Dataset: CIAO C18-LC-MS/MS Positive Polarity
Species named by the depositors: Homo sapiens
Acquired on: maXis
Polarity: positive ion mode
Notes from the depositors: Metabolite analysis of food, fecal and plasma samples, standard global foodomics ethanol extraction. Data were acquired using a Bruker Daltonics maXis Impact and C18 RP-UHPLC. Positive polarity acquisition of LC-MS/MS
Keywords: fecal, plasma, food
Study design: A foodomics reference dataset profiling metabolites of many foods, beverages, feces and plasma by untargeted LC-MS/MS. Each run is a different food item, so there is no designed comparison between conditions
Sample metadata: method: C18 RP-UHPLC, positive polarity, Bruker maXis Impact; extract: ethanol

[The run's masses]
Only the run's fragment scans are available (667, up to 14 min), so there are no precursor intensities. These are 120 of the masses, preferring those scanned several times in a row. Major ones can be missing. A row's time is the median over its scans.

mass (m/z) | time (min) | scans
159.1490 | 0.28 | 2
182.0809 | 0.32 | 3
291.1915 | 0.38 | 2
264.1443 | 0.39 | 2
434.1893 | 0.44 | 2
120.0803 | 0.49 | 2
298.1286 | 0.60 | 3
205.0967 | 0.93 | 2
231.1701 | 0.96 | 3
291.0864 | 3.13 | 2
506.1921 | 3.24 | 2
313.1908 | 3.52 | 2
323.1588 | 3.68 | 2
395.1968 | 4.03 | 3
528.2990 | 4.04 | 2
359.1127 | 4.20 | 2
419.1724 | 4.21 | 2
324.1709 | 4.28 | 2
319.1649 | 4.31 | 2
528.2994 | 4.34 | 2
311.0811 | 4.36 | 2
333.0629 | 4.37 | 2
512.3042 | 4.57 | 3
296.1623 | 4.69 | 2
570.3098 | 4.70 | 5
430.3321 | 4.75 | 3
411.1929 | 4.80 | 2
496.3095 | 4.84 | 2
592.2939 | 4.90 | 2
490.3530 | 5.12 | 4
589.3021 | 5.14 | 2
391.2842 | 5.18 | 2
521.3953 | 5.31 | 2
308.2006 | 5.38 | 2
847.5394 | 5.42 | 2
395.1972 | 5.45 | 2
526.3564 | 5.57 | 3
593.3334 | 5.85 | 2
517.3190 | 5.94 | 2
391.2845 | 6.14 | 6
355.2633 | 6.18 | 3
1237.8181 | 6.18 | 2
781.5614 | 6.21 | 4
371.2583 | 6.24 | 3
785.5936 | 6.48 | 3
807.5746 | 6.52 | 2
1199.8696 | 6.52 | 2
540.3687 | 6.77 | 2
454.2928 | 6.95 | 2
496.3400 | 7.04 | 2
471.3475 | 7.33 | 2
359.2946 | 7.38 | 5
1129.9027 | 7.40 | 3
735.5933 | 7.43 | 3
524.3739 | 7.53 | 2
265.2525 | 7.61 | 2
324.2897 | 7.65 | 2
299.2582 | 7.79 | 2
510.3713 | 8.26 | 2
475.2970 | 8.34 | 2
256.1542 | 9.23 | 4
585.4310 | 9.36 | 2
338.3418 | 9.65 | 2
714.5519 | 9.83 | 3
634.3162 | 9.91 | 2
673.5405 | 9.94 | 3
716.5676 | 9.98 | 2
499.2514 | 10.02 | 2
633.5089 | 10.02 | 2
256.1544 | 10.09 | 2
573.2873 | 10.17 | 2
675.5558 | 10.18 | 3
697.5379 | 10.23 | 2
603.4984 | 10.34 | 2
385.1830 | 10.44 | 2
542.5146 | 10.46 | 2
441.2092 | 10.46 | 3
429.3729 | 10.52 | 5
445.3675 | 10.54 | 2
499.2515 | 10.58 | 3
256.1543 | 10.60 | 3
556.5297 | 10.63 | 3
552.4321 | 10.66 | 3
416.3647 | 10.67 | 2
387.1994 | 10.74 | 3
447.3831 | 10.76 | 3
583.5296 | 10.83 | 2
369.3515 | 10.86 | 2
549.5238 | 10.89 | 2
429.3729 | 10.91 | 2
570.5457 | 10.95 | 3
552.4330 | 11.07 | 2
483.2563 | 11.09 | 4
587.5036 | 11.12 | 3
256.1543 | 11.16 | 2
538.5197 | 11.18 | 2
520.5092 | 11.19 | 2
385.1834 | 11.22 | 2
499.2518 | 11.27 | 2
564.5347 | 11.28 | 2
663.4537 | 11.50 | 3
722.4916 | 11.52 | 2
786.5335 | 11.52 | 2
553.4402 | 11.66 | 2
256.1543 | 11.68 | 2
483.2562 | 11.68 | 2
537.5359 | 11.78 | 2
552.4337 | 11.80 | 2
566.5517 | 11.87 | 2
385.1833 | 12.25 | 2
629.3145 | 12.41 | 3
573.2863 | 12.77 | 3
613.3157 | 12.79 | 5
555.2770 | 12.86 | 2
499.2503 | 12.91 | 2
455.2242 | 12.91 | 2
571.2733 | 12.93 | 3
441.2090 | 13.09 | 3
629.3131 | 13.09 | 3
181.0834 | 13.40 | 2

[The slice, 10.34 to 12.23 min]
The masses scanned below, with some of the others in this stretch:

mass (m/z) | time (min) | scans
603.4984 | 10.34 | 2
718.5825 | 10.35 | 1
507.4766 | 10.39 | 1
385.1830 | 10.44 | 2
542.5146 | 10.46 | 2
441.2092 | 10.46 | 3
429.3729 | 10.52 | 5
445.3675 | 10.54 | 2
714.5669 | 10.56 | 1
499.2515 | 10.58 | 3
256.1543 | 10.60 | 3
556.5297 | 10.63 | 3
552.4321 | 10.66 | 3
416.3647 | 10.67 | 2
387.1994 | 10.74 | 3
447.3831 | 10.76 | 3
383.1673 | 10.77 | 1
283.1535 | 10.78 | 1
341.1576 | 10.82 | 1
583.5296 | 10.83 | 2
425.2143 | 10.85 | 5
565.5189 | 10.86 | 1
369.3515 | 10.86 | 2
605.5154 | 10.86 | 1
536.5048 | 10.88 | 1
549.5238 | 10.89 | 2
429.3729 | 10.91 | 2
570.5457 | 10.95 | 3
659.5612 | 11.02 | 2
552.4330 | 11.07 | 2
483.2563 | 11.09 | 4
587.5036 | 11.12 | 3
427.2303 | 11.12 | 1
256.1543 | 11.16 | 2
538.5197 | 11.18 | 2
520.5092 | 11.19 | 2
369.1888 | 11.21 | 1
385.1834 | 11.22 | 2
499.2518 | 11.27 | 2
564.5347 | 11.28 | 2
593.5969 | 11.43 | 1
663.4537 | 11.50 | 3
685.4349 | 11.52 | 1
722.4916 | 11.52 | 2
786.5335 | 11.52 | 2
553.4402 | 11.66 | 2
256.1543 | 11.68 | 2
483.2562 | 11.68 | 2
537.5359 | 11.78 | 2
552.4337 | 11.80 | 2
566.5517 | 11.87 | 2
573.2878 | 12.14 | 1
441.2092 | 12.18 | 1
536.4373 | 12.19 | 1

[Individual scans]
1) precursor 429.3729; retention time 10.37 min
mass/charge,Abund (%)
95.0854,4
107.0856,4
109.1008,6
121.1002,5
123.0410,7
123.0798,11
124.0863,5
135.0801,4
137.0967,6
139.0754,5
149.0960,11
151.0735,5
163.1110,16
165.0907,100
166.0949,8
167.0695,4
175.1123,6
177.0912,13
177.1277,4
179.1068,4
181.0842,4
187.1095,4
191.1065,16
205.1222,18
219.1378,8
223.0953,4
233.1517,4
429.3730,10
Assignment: Likely formula C29H48O2 ([M+H]+, ion C29H49O2+). Likely class: Prenol lipids.
Peaks:
- 429.3730 = precursor
- 219.1378 = C14H19O2+
- 205.1222 = C13H17O2+
- 191.1065 = C12H15O2+
- 179.1068 = C11H15O2+
- 177.1277 = C12H17O+
- 177.0912 = C11H13O2+
- 175.1123 = C12H15O+
- 165.0907 = C10H13O2+
- 163.1110 = C11H15O+
- 149.0960 = C10H13O+
- 139.0754 = C8H11O2+
- 137.0967 = C9H13O+
- 135.0801 = C9H11O+
- 109.1008 = C8H13+
- 107.0856 = C8H11+
- 95.0854 = C7H11+

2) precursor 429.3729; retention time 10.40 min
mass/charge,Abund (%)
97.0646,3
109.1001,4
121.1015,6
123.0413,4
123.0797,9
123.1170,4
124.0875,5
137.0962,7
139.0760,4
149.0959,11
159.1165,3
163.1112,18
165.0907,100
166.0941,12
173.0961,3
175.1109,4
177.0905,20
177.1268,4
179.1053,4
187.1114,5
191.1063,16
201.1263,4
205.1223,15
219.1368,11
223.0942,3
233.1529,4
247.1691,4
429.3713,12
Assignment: Tentative composition C29H49O2+.
Peaks:
- 429.3713 = precursor
- 233.1529 = C15H21O2+ (C14H28 lost)
- 219.1368 = C14H19O2+
- 205.1223 = C13H17O2+
- 201.1263 = C14H17O+
- 191.1063 = C12H15O2+
- 187.1114 = C13H15O+
- 177.0905 = C11H13O2+
- 175.1109 = C12H15O+
- 165.0907 = C10H13O2+
- 163.1112 = C11H15O+
- 149.0959 = C10H13O+
- 137.0962 = C9H13O+

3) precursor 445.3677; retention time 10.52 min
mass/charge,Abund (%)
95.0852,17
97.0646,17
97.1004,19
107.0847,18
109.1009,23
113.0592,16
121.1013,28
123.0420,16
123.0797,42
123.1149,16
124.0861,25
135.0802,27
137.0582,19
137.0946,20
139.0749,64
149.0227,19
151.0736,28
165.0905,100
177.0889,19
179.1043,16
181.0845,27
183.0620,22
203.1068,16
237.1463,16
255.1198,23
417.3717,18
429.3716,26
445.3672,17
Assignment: Tentative composition C29H49O3+. This scan alone may not settle the call.
Peaks:
- 445.3672 = precursor
- 417.3717 = C28H49O2+ (CO lost)
- 203.1068 = C13H15O2+
- 181.0845 = C10H13O3+
- 165.0905 = C10H13O2+
- 149.0227 = C8H5O3+
- 139.0749 = C8H11O2+
- 135.0802 = C9H11O+
- 113.0592 = C6H9O2+
- 109.1009 = C8H13+
- 107.0847 = C8H11+
- 97.1004 = C7H13+
- 97.0646 = C6H9O+
- 95.0852 = C7H11+

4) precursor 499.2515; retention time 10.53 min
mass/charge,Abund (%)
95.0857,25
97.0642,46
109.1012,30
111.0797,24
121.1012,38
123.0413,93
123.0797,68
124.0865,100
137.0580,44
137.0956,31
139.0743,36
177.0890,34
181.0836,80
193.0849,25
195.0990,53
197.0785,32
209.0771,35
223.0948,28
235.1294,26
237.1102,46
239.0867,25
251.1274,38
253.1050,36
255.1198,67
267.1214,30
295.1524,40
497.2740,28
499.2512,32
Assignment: Tentative composition C23H40NaO10+.
Peaks:
- 499.2512 = precursor
- 295.1524 = C16H23O5+
- 267.1214 = C14H19O5+
- 255.1198 = C11H20NaO5+
- 251.1274 = C14H19O4+
- 235.1294 = C12H20NaO3+
- 197.0785 = C8H14NaO4+
- 195.0990 = C9H16NaO3+
- 193.0849 = C11H13O3+
- 181.0836 = C8H14NaO3+
- 177.0890 = C9H14NaO2+
- 139.0743 = C8H11O2+
- 137.0956 = C9H13O+
- 111.0797 = C7H11O+
- 109.1012 = C8H13+
- 97.0642 = C6H9O+
- 95.0857 = C7H11+

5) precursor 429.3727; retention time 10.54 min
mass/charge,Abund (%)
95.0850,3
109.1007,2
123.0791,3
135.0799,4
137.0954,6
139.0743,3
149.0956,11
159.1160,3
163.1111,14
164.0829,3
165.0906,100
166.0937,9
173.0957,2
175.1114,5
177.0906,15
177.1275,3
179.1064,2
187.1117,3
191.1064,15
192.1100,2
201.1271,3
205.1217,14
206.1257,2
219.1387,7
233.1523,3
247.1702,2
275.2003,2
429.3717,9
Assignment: Likely formula C29H48O2 ([M+H]+, ion C29H49O2+). Likely class: Prenol lipids.
Peaks:
- 429.3717 = precursor
- 205.1217 = C13H17O2+
- 191.1064 = C12H15O2+
- 177.0906 = C11H13O2+
- 175.1114 = C12H15O+
- 165.0906 = C10H13O2+
- 163.1111 = C11H15O+
- 149.0956 = C10H13O+
- 137.0954 = C9H13O+

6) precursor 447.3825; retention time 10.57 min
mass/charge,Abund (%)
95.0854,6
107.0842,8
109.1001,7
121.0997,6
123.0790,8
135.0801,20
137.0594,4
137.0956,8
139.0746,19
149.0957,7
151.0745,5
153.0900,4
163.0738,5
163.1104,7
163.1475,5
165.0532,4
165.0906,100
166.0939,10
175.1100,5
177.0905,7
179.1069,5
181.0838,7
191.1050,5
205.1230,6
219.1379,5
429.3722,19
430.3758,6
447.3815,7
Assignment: Likely formula C29H50O3 ([M+H]+, ion C29H51O3+). Likely class: Prenol lipids.
Peaks:
- 447.3815 = precursor
- 429.3722 = C29H49O2+ (H2O lost)
- 219.1379 = C14H19O2+
- 179.1069 = C11H15O2+
- 177.0905 = C11H13O2+
- 165.0906 = C10H13O2+
- 165.0532 = C9H9O3+
- 163.1475 = C12H19+
- 163.1104 = C11H15O+
- 153.0900 = C9H13O2+
- 151.0745 = C9H11O2+
- 149.0957 = C10H13O+
- 139.0746 = C8H11O2+
- 137.0956 = C9H13O+
- 135.0801 = C9H11O+
- 109.1001 = C8H13+
- 95.0854 = C7H11+
Chance of each structure for C29H50O3 [M+H]+:
- Tocopherylquinone, CC1=C(C)C(=O)C(CCC(C)(O)CCCC(C)CCCC(C)CCCC(C)C)=C(C)C1=O, p=0.50
- CC1=C(C)C(=O)C2(CCC(C)CCCC(C)CCCC(C)CCCC(C)C)OC2(C)C1=O, p=0.06
- CC1=C(C)C2=C(CCC(C)(CCCC(C)CCCC(C)CCCC(C)C)O2)C(C)(O)C1=O, p=0.06
- Cc1c(O)c(C)c2c(c1CO)OC(C)(CCCC(C)CCCC(C)CCCC(C)C)CC2, p=0.05
- CC1=C(C)C(C)(O)C(=O)C2=C1OC(C)(CCCC(C)CCCC(C)CCCC(C)C)CC2, p=0.04
- none of these, p=0.29

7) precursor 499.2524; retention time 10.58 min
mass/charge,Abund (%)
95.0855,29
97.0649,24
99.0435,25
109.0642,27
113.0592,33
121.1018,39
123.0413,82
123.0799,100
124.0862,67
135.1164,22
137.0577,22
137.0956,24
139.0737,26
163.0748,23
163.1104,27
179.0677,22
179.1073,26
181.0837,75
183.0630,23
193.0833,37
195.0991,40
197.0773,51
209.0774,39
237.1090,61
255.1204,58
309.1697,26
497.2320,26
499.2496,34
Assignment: Tentative composition C23H40NaO10+.
Peaks:
- 499.2496 = precursor
- 309.1697 = C17H25O5+
- 255.1204 = C11H20NaO5+
- 237.1090 = C11H18NaO4+
- 197.0773 = C8H14NaO4+
- 195.0991 = C9H16NaO3+
- 193.0833 = C9H14NaO3+
- 183.0630 = C7H12NaO4+
- 181.0837 = C8H14NaO3+
- 179.0677 = C8H12NaO3+
- 163.1104 = C11H15O+
- 163.0748 = C10H11O2+
- 137.0956 = C9H13O+
- 135.1164 = C10H15+
- 113.0592 = C6H9O2+
- 109.0642 = C7H9O+
- 99.0435 = C5H7O2+
- 97.0649 = C6H9O+
- 95.0855 = C7H11+

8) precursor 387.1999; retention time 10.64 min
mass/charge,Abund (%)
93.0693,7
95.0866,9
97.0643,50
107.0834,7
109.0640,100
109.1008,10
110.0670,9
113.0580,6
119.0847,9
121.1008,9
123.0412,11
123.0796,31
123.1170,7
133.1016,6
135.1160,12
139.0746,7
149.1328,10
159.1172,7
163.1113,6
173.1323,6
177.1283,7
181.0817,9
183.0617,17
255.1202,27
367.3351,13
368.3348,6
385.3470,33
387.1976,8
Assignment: Tentative composition C17H32NaO8+. This scan alone may not settle the call.
Peaks:
- 387.1976 = precursor
- 255.1202 = C11H20NaO5+ (C6H12O3 lost)
- 183.0617 = C7H12NaO4+
- 173.1323 = C13H17+
- 163.1113 = C11H15O+
- 159.1172 = C12H15+
- 149.1328 = C11H17+
- 139.0746 = C8H11O2+
- 135.1160 = C10H15+
- 133.1016 = C10H13+
- 123.1170 = C9H15+
- 119.0847 = C9H11+
- 113.0580 = C4H10NaO2+
- 109.1008 = C8H13+
- 109.0640 = C7H9O+
- 97.0643 = C6H9O+
- 93.0693 = C7H9+

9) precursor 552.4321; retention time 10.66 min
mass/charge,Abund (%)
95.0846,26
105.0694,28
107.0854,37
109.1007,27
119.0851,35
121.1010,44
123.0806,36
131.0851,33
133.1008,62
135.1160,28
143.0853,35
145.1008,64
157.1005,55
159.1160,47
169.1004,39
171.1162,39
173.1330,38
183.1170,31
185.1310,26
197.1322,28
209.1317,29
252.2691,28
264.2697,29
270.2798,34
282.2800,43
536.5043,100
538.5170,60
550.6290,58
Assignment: Small ions: 171.1162 C13H15+, 169.1004 C13H13+, 159.1160 C12H15+, 157.1005 C12H13+, 145.1008 C11H13+, 143.0853 C11H11+, 135.1160 C10H15+, 133.1008 C10H13+, 131.0851 C10H11+, 119.0851 C9H11+, 109.1007 C8H13+, 107.0854 C8H11+, 105.0694 C8H9+.

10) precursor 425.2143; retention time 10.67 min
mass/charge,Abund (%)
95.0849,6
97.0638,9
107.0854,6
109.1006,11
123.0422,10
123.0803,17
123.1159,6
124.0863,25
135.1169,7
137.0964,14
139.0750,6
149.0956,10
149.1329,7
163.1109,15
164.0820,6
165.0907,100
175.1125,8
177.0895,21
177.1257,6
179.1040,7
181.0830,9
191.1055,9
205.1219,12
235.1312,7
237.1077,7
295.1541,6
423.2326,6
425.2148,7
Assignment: Likely formula C20H34O8 ([M+Na]+, ion C20H34NaO8+). This scan alone may not settle the call.
Peaks:
- 425.2148 = precursor
- 295.1541 = C16H23O5+
- 205.1219 = C13H17O2+
- 191.1055 = C12H15O2+
- 181.0830 = C8H14NaO3+
- 179.1040 = C9H16NaO2+
- 177.0895 = C11H13O2+
- 165.0907 = C10H13O2+
- 163.1109 = C11H15O+
- 149.1329 = C11H17+
- 149.0956 = C10H13O+
- 139.0750 = C8H11O2+
- 137.0964 = C9H13O+
- 135.1169 = C10H15+
- 123.1159 = C9H15+
- 109.1006 = C8H13+
- 107.0854 = C8H11+
- 97.0638 = C6H9O+
- 95.0849 = C7H11+

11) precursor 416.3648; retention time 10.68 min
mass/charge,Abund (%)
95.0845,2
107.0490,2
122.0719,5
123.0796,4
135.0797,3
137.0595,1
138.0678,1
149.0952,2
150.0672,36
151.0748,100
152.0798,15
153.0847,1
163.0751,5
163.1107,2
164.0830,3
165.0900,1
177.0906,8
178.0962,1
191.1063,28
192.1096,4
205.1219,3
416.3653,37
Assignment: Tentative formulas, best first: C24H51NO2P+ 0.21.

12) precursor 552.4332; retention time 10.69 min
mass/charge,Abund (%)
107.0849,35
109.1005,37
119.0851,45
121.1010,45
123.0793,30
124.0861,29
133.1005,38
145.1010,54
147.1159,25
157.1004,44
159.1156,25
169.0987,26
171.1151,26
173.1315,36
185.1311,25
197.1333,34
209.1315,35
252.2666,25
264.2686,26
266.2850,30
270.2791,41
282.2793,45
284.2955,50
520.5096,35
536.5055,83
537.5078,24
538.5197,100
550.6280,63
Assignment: Small ions: 173.1315 C13H17+, 157.1004 C12H13+, 147.1159 C11H15+, 145.1010 C11H13+, 133.1005 C10H13+, 124.0861 C6H10N3+, 119.0851 C9H11+, 109.1005 C8H13+, 107.0849 C8H11+.

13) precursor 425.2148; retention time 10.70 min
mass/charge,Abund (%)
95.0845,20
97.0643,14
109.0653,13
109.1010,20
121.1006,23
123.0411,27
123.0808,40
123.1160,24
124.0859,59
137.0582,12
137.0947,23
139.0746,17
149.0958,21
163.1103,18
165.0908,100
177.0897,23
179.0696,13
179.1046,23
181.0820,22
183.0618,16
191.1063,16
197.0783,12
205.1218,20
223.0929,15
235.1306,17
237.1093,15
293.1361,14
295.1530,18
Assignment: Likely formula C20H34O8 ([M+Na]+, ion C20H34NaO8+). This scan alone may not settle the call.
Peaks:
- 295.1530 = C16H23O5+
- 293.1361 = C14H22NaO5+ (C6H12O3 lost)
- 237.1093 = C11H18NaO4+ (C9H16O4 lost)
- 235.1306 = C12H20NaO3+ (C8H14O5 lost)
- 223.0929 = C10H16NaO4+
- 205.1218 = C13H17O2+
- 197.0783 = C8H14NaO4+
- 191.1063 = C12H15O2+
- 183.0618 = C7H12NaO4+
- 179.1046 = C9H16NaO2+
- 179.0696 = C10H11O3+
- 177.0897 = C11H13O2+
- 165.0908 = C10H13O2+
- 149.0958 = C10H13O+
- 139.0746 = C8H11O2+
- 137.0947 = C9H13O+
- 123.1160 = C9H15+
- 109.1010 = C8H13+
- 109.0653 = C7H9O+
- 97.0643 = C6H9O+
- 95.0845 = C7H11+

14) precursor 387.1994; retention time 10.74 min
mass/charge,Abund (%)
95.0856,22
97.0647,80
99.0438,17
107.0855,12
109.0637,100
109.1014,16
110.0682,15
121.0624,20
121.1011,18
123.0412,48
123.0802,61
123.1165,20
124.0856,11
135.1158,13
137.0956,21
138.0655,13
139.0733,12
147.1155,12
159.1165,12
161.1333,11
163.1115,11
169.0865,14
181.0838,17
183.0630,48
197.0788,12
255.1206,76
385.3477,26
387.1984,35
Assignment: Likely formula C17H32O8 ([M+Na]+, ion C17H32NaO8+). This scan alone may not settle the call.
Peaks:
- 387.1984 = precursor
- 255.1206 = C11H20NaO5+ (C6H12O3 lost)
- 197.0788 = C8H14NaO4+ (C9H18O4 lost)
- 183.0630 = C7H12NaO4+
- 181.0838 = C8H14NaO3+
- 163.1115 = C11H15O+
- 159.1165 = C12H15+
- 147.1155 = C11H15+
- 139.0733 = C6H12NaO2+
- 137.0956 = C9H13O+
- 135.1158 = C10H15+
- 123.1165 = C9H15+
- 121.0624 = C6H10NaO+
- 109.1014 = C8H13+
- 109.0637 = C7H9O+
- 107.0855 = C8H11+
- 99.0438 = C5H7O2+
- 97.0647 = C6H9O+
- 95.0856 = C7H11+

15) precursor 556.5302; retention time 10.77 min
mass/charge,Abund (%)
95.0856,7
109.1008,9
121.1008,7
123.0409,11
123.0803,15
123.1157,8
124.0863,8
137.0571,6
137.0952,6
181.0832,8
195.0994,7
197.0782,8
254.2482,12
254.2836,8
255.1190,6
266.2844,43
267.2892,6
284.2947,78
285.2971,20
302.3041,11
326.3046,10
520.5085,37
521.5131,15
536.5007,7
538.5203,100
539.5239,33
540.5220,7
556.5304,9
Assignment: Ion formula C34H70NO4+; adduct and structure open. Likely class: Sphingolipids.
Peaks:
- 556.5304 = precursor
- 520.5085 = C34H66NO2+ (2 H2O lost)
- 326.3046 = C20H40NO2+
- 302.3041 = C18H40NO2+
- 284.2947 = C18H38NO+
- 266.2844 = C18H36N+
- 254.2836 = C17H36N+
- 254.2482 = C16H32NO+
- 137.0952 = C9H13O+
- 123.1157 = C9H15+
- 109.1008 = C8H13+
- 95.0856 = C7H11+

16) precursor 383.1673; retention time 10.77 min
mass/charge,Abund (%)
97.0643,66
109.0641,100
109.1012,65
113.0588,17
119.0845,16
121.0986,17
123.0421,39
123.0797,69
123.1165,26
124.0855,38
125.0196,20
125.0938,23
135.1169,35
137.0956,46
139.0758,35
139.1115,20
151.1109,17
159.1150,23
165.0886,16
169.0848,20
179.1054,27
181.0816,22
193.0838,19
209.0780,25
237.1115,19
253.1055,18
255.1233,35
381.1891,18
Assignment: Likely formula C17H28O8 ([M+Na]+, ion C17H28NaO8+). This scan alone may not settle the call.
Peaks:
- 253.1055 = C13H17O5+
- 237.1115 = C13H17O4+
- 193.0838 = C9H14NaO3+ (C8H14O5 lost)
- 179.1054 = C11H15O2+
- 169.0848 = C9H13O3+
- 165.0886 = C8H14NaO2+
- 151.1109 = C10H15O+
- 139.1115 = C9H15O+
- 139.0758 = C8H11O2+
- 137.0956 = C9H13O+
- 135.1169 = C10H15+
- 125.0938 = C6H14NaO+
- 125.0196 = C4H6NaO3+
- 123.1165 = C9H15+
- 119.0845 = C9H11+
- 113.0588 = C6H9O2+
- 109.1012 = C8H13+
- 109.0641 = C7H9O+
- 97.0643 = C6H9O+

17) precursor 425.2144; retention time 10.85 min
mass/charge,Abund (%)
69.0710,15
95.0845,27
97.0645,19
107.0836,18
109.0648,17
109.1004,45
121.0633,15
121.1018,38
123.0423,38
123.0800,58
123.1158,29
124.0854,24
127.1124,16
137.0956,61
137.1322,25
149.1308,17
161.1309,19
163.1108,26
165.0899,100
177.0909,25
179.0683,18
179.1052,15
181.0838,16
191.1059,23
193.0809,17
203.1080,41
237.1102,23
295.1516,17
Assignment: Likely formula C20H34O8 ([M+Na]+, ion C20H34NaO8+). This scan alone may not settle the call.
Peaks:
- 295.1516 = C14H24NaO5+ (C6H10O3 lost)
- 191.1059 = C12H15O2+
- 181.0838 = C8H14NaO3+
- 179.0683 = C8H12NaO3+
- 177.0909 = C11H13O2+
- 165.0899 = C10H13O2+
- 163.1108 = C11H15O+
- 137.1322 = C10H17+
- 137.0956 = C9H13O+
- 127.1124 = C8H15O+
- 123.1158 = C9H15+
- 109.1004 = C8H13+
- 109.0648 = C7H9O+
- 97.0645 = C6H9O+
- 95.0845 = C7H11+

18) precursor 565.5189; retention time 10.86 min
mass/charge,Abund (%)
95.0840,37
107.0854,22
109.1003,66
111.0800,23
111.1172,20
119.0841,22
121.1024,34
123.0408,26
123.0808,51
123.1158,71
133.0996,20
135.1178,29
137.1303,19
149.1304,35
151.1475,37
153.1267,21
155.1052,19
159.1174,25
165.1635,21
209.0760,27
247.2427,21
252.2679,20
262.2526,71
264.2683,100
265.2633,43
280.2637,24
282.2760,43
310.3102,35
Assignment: Tentative composition C36H69O4+.

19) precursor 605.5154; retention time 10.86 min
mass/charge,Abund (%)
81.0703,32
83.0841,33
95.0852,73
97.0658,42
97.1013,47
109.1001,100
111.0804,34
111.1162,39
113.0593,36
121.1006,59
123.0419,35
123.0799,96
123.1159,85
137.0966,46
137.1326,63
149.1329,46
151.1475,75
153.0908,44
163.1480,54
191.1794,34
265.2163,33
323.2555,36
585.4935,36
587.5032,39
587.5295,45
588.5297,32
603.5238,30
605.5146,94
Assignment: Precursor loses H2O to 587.5032. Small ions: 163.1480 C12H19+, 153.0908 C9H13O2+, 151.1475 C11H19+, 137.1326 C10H17+, 123.1159 C9H15+, 113.0593 C6H9O2+, 111.1162 C8H15+, 111.0804 C7H11O+, 97.1013 C7H13+, 95.0852 C7H11+, 81.0703 C6H9+.

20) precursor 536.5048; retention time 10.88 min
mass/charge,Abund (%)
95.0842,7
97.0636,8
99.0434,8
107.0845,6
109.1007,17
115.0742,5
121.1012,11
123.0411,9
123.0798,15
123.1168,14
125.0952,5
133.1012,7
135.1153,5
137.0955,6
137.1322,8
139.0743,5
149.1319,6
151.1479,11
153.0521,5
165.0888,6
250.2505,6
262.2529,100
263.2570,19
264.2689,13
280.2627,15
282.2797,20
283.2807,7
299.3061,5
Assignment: Tentatively the lipid Cer 34:2;O2 (C34H65NO3, [M+H]+).
Peaks:
- 280.2627 = C18H34NO+
- 264.2689 = C18H34N+
- 262.2529 = C18H32N+
- 151.1479 = C11H19+
- 149.1319 = C11H17+
- 139.0743 = C8H11O2+
- 137.1322 = C10H17+
- 137.0955 = C9H13O+
- 133.1012 = C10H13+
- 125.0952 = C8H13O+
- 123.1168 = C9H15+
- 115.0742 = C6H11O2+
- 109.1007 = C8H13+
- 107.0845 = C8H11+
- 99.0434 = C5H7O2+
- 97.0636 = C6H9O+

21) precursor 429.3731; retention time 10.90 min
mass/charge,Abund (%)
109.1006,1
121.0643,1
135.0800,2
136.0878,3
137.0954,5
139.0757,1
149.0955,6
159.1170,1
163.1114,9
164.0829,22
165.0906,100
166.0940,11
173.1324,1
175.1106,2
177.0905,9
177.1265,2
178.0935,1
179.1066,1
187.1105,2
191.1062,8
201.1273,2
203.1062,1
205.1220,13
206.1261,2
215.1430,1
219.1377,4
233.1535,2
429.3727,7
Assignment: Likely formula C29H48O2 ([M+H]+, ion C29H49O2+). Likely class: Prenol lipids.
Peaks:
- 429.3727 = precursor
- 205.1220 = C13H17O2+
- 191.1062 = C12H15O2+
- 177.0905 = C11H13O2+
- 165.0906 = C10H13O2+
- 164.0829 = C10H12O2+•
- 163.1114 = C11H15O+
- 149.0955 = C10H13O+
- 137.0954 = C9H13O+

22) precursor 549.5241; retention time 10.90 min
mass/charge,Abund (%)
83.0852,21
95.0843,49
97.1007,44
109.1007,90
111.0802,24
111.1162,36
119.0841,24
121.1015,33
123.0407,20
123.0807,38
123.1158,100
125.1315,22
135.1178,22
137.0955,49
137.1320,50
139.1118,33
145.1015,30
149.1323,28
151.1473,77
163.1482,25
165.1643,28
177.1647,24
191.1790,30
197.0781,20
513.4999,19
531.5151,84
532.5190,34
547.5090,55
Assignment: Small ions: 163.1482 C12H19+, 151.1473 C11H19+, 149.1323 C11H17+, 139.1118 C9H15O+, 137.1320 C10H17+, 137.0955 C9H13O+, 125.1315 C9H17+, 111.1162 C8H15+, 111.0802 C7H11O+, 109.1007 C8H13+, 97.1007 C7H13+, 83.0852 C6H11+.

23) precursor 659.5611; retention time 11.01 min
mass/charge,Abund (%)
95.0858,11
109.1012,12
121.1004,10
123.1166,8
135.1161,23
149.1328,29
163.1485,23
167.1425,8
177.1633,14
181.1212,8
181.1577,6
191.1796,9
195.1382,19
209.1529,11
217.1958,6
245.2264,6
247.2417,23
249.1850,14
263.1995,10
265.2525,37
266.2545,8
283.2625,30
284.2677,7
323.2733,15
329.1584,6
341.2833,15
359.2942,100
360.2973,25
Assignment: Likely formula C42H74O5 ([M+H]+, ion C42H75O5+).
Peaks:
- 359.2942 = C24H39O2+
- 341.2833 = C24H37O+
- 323.2733 = C24H35+
- 283.2625 = C18H35O2+
- 265.2525 = C18H33O+
- 263.1995 = C17H27O2+
- 249.1850 = C16H25O2+
- 247.2417 = C18H31+
- 245.2264 = C18H29+
- 209.1529 = C13H21O2+
- 195.1382 = C12H19O2+
- 191.1796 = C14H23+
- 181.1577 = C12H21O+
- 181.1212 = C11H17O2+
- 177.1633 = C13H21+
- 167.1425 = C11H19O+
- 163.1485 = C12H19+
- 149.1328 = C11H17+
- 135.1161 = C10H15+
- 123.1166 = C9H15+
- 109.1012 = C8H13+
- 95.0858 = C7H11+
Chance of each structure for C42H74O5 [M+H]+:
- CCCCCCC(O)CCCCCCCCCCC(=O)OC1CCC2(C)C(CCC3C2CCC2(C)C(C(C)CCC(=O)O)CCC32)C1 (in silico), p=0.11
- CCCCCCC(O)CCCCCCCCCCC(=O)OC1CC2C(CCC3CCCCC32C)C2CCC(C(C)CCC(=O)O)C12C (in silico), p=0.08
- none of these, p=0.81

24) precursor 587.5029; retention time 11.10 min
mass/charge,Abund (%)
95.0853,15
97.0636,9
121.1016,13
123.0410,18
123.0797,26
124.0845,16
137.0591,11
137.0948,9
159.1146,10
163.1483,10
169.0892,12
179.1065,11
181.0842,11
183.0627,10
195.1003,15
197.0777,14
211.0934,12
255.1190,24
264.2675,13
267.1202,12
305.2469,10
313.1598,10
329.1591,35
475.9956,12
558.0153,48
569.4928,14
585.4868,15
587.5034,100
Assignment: Tentative composition C38H67O4+.

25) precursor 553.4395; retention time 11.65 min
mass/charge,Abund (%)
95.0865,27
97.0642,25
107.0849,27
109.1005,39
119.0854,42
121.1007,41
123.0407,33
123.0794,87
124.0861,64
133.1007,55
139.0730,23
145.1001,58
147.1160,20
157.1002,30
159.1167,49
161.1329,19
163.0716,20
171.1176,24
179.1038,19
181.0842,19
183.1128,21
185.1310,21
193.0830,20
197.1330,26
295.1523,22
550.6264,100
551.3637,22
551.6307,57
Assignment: Tentative composition C40H57O+.

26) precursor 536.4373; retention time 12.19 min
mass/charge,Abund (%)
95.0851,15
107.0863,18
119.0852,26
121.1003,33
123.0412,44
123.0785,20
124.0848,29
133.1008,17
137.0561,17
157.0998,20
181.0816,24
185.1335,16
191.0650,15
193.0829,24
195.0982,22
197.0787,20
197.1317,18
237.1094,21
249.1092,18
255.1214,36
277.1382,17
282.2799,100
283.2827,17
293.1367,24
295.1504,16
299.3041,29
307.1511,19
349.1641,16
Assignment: Small ions: 133.1008 C10H13+, 119.0852 C9H11+, 95.0851 C7H11+.

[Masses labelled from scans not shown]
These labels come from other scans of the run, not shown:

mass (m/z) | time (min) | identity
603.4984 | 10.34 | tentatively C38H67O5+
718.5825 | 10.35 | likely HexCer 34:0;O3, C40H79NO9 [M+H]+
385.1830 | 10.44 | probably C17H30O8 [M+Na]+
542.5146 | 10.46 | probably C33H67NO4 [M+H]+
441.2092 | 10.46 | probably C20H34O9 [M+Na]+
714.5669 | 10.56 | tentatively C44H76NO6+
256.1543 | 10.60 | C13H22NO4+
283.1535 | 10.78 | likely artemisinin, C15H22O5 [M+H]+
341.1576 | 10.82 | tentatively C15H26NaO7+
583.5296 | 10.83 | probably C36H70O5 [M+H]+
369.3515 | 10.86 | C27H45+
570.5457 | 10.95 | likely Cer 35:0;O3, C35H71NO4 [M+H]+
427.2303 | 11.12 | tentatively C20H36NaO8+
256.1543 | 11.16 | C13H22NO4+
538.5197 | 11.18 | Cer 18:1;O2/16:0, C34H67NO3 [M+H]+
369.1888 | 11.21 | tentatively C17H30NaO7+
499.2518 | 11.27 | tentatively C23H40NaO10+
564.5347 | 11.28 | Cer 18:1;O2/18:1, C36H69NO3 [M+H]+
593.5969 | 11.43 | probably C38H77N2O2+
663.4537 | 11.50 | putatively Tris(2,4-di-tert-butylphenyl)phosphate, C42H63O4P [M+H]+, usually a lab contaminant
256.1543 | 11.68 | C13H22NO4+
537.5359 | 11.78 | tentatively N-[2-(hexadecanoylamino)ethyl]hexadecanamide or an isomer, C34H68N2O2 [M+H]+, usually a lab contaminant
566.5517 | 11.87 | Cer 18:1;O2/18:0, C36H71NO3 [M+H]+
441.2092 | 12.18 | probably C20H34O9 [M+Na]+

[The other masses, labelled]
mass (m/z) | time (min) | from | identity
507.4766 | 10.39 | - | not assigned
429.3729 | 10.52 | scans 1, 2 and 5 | probably C29H48O2 [M+H]+
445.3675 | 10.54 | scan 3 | tentatively C29H49O3+
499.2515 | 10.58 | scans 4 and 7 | tentatively C23H40NaO10+
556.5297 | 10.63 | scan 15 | C34H70NO4+
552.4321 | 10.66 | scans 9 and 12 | not assigned
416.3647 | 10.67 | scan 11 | not assigned
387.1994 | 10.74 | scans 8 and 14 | probably C17H32O8 [M+Na]+
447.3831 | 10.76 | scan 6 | probably C29H50O3 [M+H]+
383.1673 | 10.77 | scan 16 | probably C17H28O8 [M+Na]+
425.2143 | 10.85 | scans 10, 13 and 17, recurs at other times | probably C20H34O8 [M+Na]+ (perhaps background, or a peak's tail)
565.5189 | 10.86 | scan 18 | tentatively C36H69O4+
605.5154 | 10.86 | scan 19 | not assigned
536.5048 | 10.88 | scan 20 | tentatively Cer 34:2;O2, C34H65NO3 [M+H]+
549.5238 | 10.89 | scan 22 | not assigned
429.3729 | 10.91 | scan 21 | probably C29H48O2 [M+H]+
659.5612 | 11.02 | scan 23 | probably C42H74O5 [M+H]+
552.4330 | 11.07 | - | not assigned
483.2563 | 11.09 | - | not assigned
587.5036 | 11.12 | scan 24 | tentatively C38H67O4+
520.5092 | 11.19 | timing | probably [M+H-H2O]+ of the molecule that gives 538.5197 (Cer 18:1;O2/16:0)
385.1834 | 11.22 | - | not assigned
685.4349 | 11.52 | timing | probably [M+Na]+ of the molecule that gives 663.4537 (putatively Tris(2,4-di-tert-butylphenyl)phosphate), usually a lab contaminant
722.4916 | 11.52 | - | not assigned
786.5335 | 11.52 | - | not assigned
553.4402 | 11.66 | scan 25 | tentatively C40H57O+
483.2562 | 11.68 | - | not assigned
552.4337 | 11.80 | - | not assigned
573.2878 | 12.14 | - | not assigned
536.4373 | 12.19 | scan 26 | not assigned

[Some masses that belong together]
- At 11.18 min, 2 masses probably come from one molecule, Cer 18:1;O2/16:0 (C34H67NO3): 538.5197 [M+H]+ and 520.5092 [M+H-H2O]+.
- At 11.50 min, 2 masses probably come from one molecule, putatively Tris(2,4-di-tert-butylphenyl)phosphate (C42H63O4P), usually a lab contaminant: 663.4537 [M+H]+ and 685.4349 [M+Na]+.